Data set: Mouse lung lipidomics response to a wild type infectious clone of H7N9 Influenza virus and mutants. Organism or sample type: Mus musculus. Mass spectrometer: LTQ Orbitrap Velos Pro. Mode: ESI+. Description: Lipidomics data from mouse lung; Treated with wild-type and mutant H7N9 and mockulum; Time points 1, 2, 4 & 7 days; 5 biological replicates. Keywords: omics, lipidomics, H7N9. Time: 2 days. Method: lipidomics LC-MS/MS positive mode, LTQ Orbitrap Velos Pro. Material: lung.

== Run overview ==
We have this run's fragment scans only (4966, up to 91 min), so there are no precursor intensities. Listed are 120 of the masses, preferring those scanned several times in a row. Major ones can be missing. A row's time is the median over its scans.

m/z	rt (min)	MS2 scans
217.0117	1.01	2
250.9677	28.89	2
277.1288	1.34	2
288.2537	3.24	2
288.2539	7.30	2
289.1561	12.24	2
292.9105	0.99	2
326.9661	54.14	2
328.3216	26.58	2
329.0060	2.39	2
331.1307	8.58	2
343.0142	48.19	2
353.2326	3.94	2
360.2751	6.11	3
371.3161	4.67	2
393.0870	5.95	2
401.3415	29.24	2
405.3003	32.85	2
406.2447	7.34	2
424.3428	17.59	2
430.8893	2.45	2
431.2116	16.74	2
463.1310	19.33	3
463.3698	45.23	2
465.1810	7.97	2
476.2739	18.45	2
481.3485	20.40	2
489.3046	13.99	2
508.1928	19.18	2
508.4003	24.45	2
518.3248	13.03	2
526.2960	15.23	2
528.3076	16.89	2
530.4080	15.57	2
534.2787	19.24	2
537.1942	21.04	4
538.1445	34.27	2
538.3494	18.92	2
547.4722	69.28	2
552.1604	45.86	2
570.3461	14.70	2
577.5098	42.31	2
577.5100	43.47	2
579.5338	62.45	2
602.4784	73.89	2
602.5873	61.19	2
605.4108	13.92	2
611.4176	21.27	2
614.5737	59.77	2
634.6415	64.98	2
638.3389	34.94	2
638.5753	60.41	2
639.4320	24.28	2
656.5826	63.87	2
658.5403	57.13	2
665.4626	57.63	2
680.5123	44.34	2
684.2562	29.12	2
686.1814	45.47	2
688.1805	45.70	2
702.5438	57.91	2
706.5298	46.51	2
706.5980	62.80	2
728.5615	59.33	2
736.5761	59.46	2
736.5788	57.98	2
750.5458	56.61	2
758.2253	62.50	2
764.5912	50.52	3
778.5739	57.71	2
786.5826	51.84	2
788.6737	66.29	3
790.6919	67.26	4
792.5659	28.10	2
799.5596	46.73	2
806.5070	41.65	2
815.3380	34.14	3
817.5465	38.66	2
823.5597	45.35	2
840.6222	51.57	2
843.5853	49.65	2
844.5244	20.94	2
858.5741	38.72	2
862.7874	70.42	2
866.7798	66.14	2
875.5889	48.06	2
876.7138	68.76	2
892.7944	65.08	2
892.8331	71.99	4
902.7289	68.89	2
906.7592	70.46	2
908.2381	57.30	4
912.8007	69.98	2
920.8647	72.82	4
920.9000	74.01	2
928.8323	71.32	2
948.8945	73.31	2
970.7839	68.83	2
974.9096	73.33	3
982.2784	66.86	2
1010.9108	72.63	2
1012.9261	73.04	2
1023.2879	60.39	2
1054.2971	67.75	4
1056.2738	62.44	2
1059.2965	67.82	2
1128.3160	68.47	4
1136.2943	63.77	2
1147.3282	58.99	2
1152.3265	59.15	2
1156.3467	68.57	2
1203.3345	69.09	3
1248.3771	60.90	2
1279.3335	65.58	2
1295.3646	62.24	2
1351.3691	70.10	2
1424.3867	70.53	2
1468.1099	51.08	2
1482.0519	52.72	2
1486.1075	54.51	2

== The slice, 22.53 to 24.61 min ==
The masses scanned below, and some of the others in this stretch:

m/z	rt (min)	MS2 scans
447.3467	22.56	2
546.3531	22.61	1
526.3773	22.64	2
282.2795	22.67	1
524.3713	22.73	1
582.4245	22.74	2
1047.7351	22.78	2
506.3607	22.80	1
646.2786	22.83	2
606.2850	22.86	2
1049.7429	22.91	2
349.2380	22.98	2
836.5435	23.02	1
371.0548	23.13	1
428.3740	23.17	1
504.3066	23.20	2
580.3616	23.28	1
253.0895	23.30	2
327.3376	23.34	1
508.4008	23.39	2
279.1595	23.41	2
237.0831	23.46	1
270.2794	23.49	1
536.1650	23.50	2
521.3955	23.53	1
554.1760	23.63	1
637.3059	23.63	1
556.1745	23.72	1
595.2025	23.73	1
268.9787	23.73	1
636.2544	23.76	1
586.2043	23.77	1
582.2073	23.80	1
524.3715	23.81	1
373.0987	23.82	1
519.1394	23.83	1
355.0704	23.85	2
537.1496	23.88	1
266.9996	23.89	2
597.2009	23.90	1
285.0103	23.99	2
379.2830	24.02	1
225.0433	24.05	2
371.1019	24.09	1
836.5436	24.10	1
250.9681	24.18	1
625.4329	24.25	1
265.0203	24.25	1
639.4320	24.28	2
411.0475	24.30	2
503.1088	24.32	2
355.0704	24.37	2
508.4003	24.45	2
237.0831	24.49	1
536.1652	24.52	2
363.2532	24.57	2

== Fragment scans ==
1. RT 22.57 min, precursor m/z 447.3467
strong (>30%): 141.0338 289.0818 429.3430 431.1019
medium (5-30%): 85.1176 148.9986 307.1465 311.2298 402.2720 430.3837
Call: Ion formula probably C28H47O4+. Some main peaks are unassigned, so the spectrum may be mixed.

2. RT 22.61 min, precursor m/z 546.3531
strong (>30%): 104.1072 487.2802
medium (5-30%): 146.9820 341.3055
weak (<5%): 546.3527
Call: [M+Na]+ of LPC 18:0, C26H54NO7P; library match, given at the level the spectrum supports.
Peaks: 104.1072 C5H14NO+; 146.9820 C2H5NaO4P+; 341.3055 C21H41O3+; 487.2802 C23H45NaO7P+; 546.3527 C26H54NNaO7P+ precursor

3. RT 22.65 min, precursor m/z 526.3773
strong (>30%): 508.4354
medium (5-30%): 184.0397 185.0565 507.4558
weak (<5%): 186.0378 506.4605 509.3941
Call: Ion formula probably C26H55NO7P+. What was isolated is the M+2 isotope of that ion.

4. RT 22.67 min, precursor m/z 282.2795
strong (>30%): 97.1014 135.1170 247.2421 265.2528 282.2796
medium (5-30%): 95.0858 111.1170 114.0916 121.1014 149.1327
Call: FA 18:1 amide, C18H35NO, [M+H]+ (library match).
Peaks: 95.0858 C7H11+; 97.1014 C7H13+; 111.1170 C8H15+; 114.0916 C6H12NO+; 121.1014 C9H13+; 135.1170 C10H15+; 149.1327 C11H17+; 247.2421 C18H31+; 265.2528 C18H33O+; 282.2796 C18H36NO+ precursor

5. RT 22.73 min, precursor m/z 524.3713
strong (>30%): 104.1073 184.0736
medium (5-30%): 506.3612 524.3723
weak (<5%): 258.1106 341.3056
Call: Level 3: LPC 18:0 | C26H54NO7P | [M+H]+. Branching and the place of the chain on the backbone are not determined.
Peaks: 104.1073 C5H14NO+; 184.0736 C5H15NO4P+; 506.3612 C26H53NO6P+; 524.3723 C26H55NO7P+ precursor

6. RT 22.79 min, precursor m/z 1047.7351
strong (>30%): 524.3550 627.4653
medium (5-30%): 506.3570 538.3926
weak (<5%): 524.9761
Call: Composition C52H109N2O14P2+; not identified further. A better scan would help confirm this. Some main peaks are unassigned, so the spectrum may be mixed.

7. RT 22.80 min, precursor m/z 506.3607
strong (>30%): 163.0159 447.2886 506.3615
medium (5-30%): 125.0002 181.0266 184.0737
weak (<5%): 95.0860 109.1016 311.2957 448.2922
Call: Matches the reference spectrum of LPC O-18:2: C26H52NO6P, ion [M+H]+. Double-bond position and branching are not determined.
Peaks: 125.0002 C2H6O4P+; 163.0159 C5H8O4P+; 181.0266 C5H10O5P+; 184.0737 C5H15NO4P+; 447.2886 C23H44O6P+; 506.3615 C26H53NO6P+ precursor

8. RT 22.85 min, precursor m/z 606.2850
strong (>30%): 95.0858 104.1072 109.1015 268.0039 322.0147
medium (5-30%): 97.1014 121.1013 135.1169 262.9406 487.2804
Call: Small ions: 135.1169 C10H15+, 121.1013 C9H13+, 109.1015 C8H13+, 104.1072 C5H14NO+, 97.1014 C7H13+, 95.0858 C7H11+. Possible markers: 104.1072 (choline). No formula scored well. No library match.

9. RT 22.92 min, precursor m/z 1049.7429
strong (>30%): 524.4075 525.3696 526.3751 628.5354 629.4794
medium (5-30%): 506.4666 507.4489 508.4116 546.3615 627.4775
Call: Ion formula probably C52H109N2O14P2+. What was isolated is the M+2 isotope of that ion.

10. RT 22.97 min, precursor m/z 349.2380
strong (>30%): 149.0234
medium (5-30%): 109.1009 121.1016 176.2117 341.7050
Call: Composition C21H33O4+; not identified further. Class: Benzene and substituted derivatives.
Ranked candidates for C21H32O4 [M+H]+: 2-tridecoxycarbonylbenzoic acid, CCCCCCCCCCCCCOC(=O)c1ccccc1C(=O)O, p=18%; 2-(3,10-dimethylundecan-4-yloxycarbonyl)benzoic acid, CCC(C)C(CCCCCC(C)C)OC(=O)c1ccccc1C(=O)O, p=7%; 2-(2,10-dimethylundecan-4-yloxycarbonyl)benzoic acid, CC(C)CCCCCC(CC(C)C)OC(=O)c1ccccc1C(=O)O, p=6%; 2-(5-methyldodecan-6-yloxycarbonyl)benzoic acid, CCCCCCC(OC(=O)c1ccccc1C(=O)O)C(C)CCCC, p=5%; 2-(3-methyldodecan-4-yloxycarbonyl)benzoic acid, CCCCCCCCC(OC(=O)c1ccccc1C(=O)O)C(C)CC, p=5%; none of these, p=59%
Peaks: 109.1009 C8H13+; 121.1016 C9H13+; 149.0234 C8H5O3+

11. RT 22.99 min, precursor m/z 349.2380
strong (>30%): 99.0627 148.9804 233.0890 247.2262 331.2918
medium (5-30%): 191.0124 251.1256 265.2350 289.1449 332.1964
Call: Ion formula probably C21H33O4+. A better scan would help confirm this. Some main peaks are unassigned, so the spectrum may be mixed.

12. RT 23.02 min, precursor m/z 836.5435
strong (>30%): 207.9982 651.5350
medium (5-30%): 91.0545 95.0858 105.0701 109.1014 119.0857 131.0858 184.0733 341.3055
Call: PS 40:6, C46H78NO10P, [M+H]+; phosphatidylserine by its class-specific fragments.
Peaks: 91.0545 C7H7+; 95.0858 C7H11+; 105.0701 C8H9+; 109.1014 C8H13+; 119.0857 C9H11+; 131.0858 C10H11+; 341.3055 C21H41O3+

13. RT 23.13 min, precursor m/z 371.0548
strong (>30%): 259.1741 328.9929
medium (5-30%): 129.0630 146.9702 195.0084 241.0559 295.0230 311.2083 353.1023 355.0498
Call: Reads as metal adduct ion. A better scan would help confirm this.

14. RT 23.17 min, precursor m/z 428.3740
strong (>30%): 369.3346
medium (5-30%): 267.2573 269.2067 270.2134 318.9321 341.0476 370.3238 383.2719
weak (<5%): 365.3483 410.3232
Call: Ion formula probably C25H50NO4+.

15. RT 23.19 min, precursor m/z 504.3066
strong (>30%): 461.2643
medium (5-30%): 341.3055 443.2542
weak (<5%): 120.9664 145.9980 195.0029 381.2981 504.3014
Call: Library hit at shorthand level: LPE 18:0 | C23H48NO7P | [M+Na]+. Belongs to lysophosphatidylethanolamine.
Peaks: 145.9980 C2H6NNaO3P+; 195.0029 C3H9NaO6P+; 341.3055 C21H41O3+; 381.2981 C21H42NaO4+; 443.2542 C21H41NaO6P+; 461.2643 C21H43NaO7P+; 504.3014 C23H48NNaO7P+ precursor

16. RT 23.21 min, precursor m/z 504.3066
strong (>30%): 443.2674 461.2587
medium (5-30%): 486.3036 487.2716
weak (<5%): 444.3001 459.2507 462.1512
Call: Composition C23H48NNaO7P+; not identified further. A better scan would help confirm this. Some main peaks are unassigned, so the spectrum may be mixed.

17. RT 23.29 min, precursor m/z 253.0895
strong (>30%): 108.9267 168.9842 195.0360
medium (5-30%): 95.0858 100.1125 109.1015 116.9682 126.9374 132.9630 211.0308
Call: Small ions: 109.1015 C8H13+, 95.0858 C7H11+. No formula scored well. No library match.

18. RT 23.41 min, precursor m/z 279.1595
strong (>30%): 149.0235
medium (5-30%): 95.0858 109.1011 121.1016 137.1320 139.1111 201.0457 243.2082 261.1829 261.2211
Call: Likely formula C16H22O4 ([M+H]+, ion C16H23O4+).
Peaks: 95.0858 C7H11+; 109.1011 C8H13+; 121.1016 C9H13+; 137.1320 C10H17+; 139.1111 C9H15O+; 149.0235 C8H5O3+

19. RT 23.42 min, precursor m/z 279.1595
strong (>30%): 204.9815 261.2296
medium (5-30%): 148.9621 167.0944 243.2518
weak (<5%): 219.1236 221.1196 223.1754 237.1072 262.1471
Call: Composition C16H23O4+; not identified further. A better scan would help confirm this. Some main peaks are unassigned, so the spectrum may be mixed.

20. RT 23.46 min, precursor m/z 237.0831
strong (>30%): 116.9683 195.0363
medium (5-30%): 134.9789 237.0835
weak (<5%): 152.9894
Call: Reads as inorganic or metal-containing ion.

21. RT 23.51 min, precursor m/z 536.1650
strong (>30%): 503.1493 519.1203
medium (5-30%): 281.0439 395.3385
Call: Reads as siloxane background ion. A better scan would help confirm this.

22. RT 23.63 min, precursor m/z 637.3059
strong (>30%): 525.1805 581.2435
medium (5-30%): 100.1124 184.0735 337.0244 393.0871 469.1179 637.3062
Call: Precursor loses C4H8 to 581.2435. Small ions: 100.1124 C6H14N+. Candidate ion formulas, none certain: C28H46N4NaO11+, score 0.08. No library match.

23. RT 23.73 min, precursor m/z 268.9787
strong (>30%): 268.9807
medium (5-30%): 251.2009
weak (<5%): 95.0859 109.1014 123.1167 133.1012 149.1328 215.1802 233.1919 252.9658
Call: No formula scored well. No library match.

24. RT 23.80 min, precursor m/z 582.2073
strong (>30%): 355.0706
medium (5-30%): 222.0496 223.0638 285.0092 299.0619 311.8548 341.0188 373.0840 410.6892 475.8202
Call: Reads as siloxane background ion.

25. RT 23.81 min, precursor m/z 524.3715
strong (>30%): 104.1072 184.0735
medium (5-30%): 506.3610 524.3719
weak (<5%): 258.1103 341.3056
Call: Level 3: LPC 18:0 | C26H54NO7P | [M+H]+. The spectrum gives chain length, not branching or attachment site.
Peaks: 104.1072 C5H14NO+; 184.0735 C5H15NO4P+; 506.3610 C26H53NO6P+; 524.3719 C26H55NO7P+ precursor

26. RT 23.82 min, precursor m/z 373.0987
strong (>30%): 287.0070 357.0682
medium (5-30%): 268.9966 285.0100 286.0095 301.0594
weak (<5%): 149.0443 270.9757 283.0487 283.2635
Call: Candidate ion formulas, none certain: C13H17N4O9+, score 0.33. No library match.

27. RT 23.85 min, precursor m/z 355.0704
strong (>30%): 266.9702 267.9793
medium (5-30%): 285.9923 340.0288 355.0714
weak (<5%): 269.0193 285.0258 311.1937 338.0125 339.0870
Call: Reads as siloxane background ion. A better scan would help confirm this.

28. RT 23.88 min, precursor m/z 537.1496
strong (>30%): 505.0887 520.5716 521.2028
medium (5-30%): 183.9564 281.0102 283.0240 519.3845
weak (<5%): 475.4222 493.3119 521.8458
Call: Reads as siloxane background ion. A better scan would help confirm this.

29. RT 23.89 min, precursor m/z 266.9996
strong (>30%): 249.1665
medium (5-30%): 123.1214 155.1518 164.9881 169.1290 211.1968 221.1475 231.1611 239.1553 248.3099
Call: Reads as inorganic or metal-containing ion. A better scan would help confirm this.

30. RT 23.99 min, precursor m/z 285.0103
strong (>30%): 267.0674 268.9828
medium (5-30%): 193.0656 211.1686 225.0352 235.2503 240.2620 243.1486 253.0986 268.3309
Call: Reads as inorganic or metal-containing ion. A better scan would help confirm this.

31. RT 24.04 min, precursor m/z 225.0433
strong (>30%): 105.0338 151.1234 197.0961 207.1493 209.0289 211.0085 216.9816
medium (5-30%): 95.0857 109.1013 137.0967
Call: No formula scored well. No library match.

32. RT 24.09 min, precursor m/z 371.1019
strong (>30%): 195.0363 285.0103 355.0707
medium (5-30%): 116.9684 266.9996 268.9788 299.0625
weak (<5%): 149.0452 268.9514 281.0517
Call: Reads as siloxane background ion.

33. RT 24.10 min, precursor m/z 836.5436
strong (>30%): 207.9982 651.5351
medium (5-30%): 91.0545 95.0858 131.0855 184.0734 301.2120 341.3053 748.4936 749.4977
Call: Lipid: PS 40:6 (C46H78NO10P, [M+H]+). Sum composition; the individual chains are not resolved.
Peaks: 91.0545 C7H7+; 95.0858 C7H11+; 131.0855 C10H11+; 341.3053 C21H41O3+; 748.4936 C42H71NO8P+

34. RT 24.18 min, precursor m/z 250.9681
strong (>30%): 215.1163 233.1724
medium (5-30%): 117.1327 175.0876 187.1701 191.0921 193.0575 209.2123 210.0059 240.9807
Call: No formula scored well. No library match.

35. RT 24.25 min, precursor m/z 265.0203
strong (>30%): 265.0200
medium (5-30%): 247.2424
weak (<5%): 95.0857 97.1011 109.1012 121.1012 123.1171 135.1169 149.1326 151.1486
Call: No formula scored well. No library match.

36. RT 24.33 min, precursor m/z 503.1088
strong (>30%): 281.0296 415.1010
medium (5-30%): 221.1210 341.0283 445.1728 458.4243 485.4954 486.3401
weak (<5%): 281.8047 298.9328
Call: Reads as siloxane background ion. A better scan would help confirm this.

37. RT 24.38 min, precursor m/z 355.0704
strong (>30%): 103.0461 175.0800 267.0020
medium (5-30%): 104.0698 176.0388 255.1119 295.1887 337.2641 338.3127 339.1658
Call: Reads as siloxane background ion. A better scan would help confirm this.

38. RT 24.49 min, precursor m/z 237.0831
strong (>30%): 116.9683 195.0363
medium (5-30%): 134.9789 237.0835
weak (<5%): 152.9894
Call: Reads as inorganic or metal-containing ion.

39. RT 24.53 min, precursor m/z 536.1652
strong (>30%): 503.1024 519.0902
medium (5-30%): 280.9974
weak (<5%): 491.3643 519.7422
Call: Reads as siloxane background ion. A better scan would help confirm this.

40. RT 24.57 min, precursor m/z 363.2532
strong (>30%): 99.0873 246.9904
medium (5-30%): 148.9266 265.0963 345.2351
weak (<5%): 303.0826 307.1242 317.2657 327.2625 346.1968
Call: Composition C22H35O4+; not identified further. A better scan would help confirm this. Some main peaks are unassigned, so the spectrum may be mixed.

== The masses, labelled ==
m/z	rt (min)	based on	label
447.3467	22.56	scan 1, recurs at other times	tentatively C28H47O4+ (the spectrum may be mixed) (perhaps background, or a peak's tail)
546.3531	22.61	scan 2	putatively LPC 18:0, C26H54NO7P [M+Na]+
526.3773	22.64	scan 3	perhaps an isotope peak of C26H55NO7P+
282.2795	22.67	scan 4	putatively FA 18:1 amide, C18H35NO [M+H]+, usually a lab contaminant
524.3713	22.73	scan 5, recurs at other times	LPC 18:0, C26H54NO7P [M+H]+ (perhaps background, or a peak's tail)
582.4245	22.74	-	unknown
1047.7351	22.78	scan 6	probably C52H109N2O14P2+ (the spectrum may be mixed)
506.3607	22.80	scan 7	putatively LPC O-18:2, C26H52NO6P [M+H]+
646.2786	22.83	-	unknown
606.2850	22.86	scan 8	unknown
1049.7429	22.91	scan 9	perhaps an isotope peak of C52H109N2O14P2+
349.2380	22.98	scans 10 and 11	C21H33O4+
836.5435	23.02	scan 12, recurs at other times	PS 40:6, C46H78NO10P [M+H]+ (perhaps background, or a peak's tail)
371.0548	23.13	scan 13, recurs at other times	probably a metal adduct ion (perhaps background, or a peak's tail)
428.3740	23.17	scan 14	tentatively C25H50NO4+
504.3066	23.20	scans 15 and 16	putatively LPE 18:0, C23H48NO7P [M+Na]+
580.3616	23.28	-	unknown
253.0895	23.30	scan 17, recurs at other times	unknown (perhaps background, or a peak's tail)
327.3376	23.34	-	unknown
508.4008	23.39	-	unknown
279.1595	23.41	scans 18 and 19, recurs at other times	probably C16H22O4 [M+H]+ (perhaps background, or a peak's tail)
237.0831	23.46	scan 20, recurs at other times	probably an inorganic or metal-containing ion (perhaps background, or a peak's tail)
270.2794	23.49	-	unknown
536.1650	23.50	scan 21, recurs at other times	probably a siloxane background ion (perhaps background, or a peak's tail)
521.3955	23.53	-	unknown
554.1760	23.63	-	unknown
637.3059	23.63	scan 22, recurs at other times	unknown (perhaps background, or a peak's tail)
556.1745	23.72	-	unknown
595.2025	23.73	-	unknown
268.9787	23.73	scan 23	unknown
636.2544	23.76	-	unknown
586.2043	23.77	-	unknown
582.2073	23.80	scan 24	probably a siloxane background ion
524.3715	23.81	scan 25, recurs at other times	LPC 18:0, C26H54NO7P [M+H]+ (perhaps background, or a peak's tail)
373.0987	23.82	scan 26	unknown
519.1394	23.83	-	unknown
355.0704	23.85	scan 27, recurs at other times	probably a siloxane background ion (perhaps background, or a peak's tail)
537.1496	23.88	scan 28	probably a siloxane background ion
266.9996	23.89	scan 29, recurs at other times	probably an inorganic or metal-containing ion (perhaps background, or a peak's tail)
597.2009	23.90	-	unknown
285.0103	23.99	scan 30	probably an inorganic or metal-containing ion
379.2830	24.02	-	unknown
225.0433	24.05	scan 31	unknown
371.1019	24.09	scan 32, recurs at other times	probably a siloxane background ion (perhaps background, or a peak's tail)
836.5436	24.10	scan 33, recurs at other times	PS 40:6, C46H78NO10P [M+H]+ (perhaps background, or a peak's tail)
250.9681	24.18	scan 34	unknown
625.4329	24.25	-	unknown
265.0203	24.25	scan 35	unknown
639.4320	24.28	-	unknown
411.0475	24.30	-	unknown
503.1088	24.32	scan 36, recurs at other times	probably a siloxane background ion (perhaps background, or a peak's tail)
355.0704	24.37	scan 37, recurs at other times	probably a siloxane background ion (perhaps background, or a peak's tail)
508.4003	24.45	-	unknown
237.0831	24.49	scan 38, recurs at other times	probably an inorganic or metal-containing ion (perhaps background, or a peak's tail)
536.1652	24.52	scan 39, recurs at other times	probably a siloxane background ion (perhaps background, or a peak's tail)
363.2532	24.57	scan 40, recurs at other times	probably C22H35O4+ (the spectrum may be mixed) (perhaps background, or a peak's tail)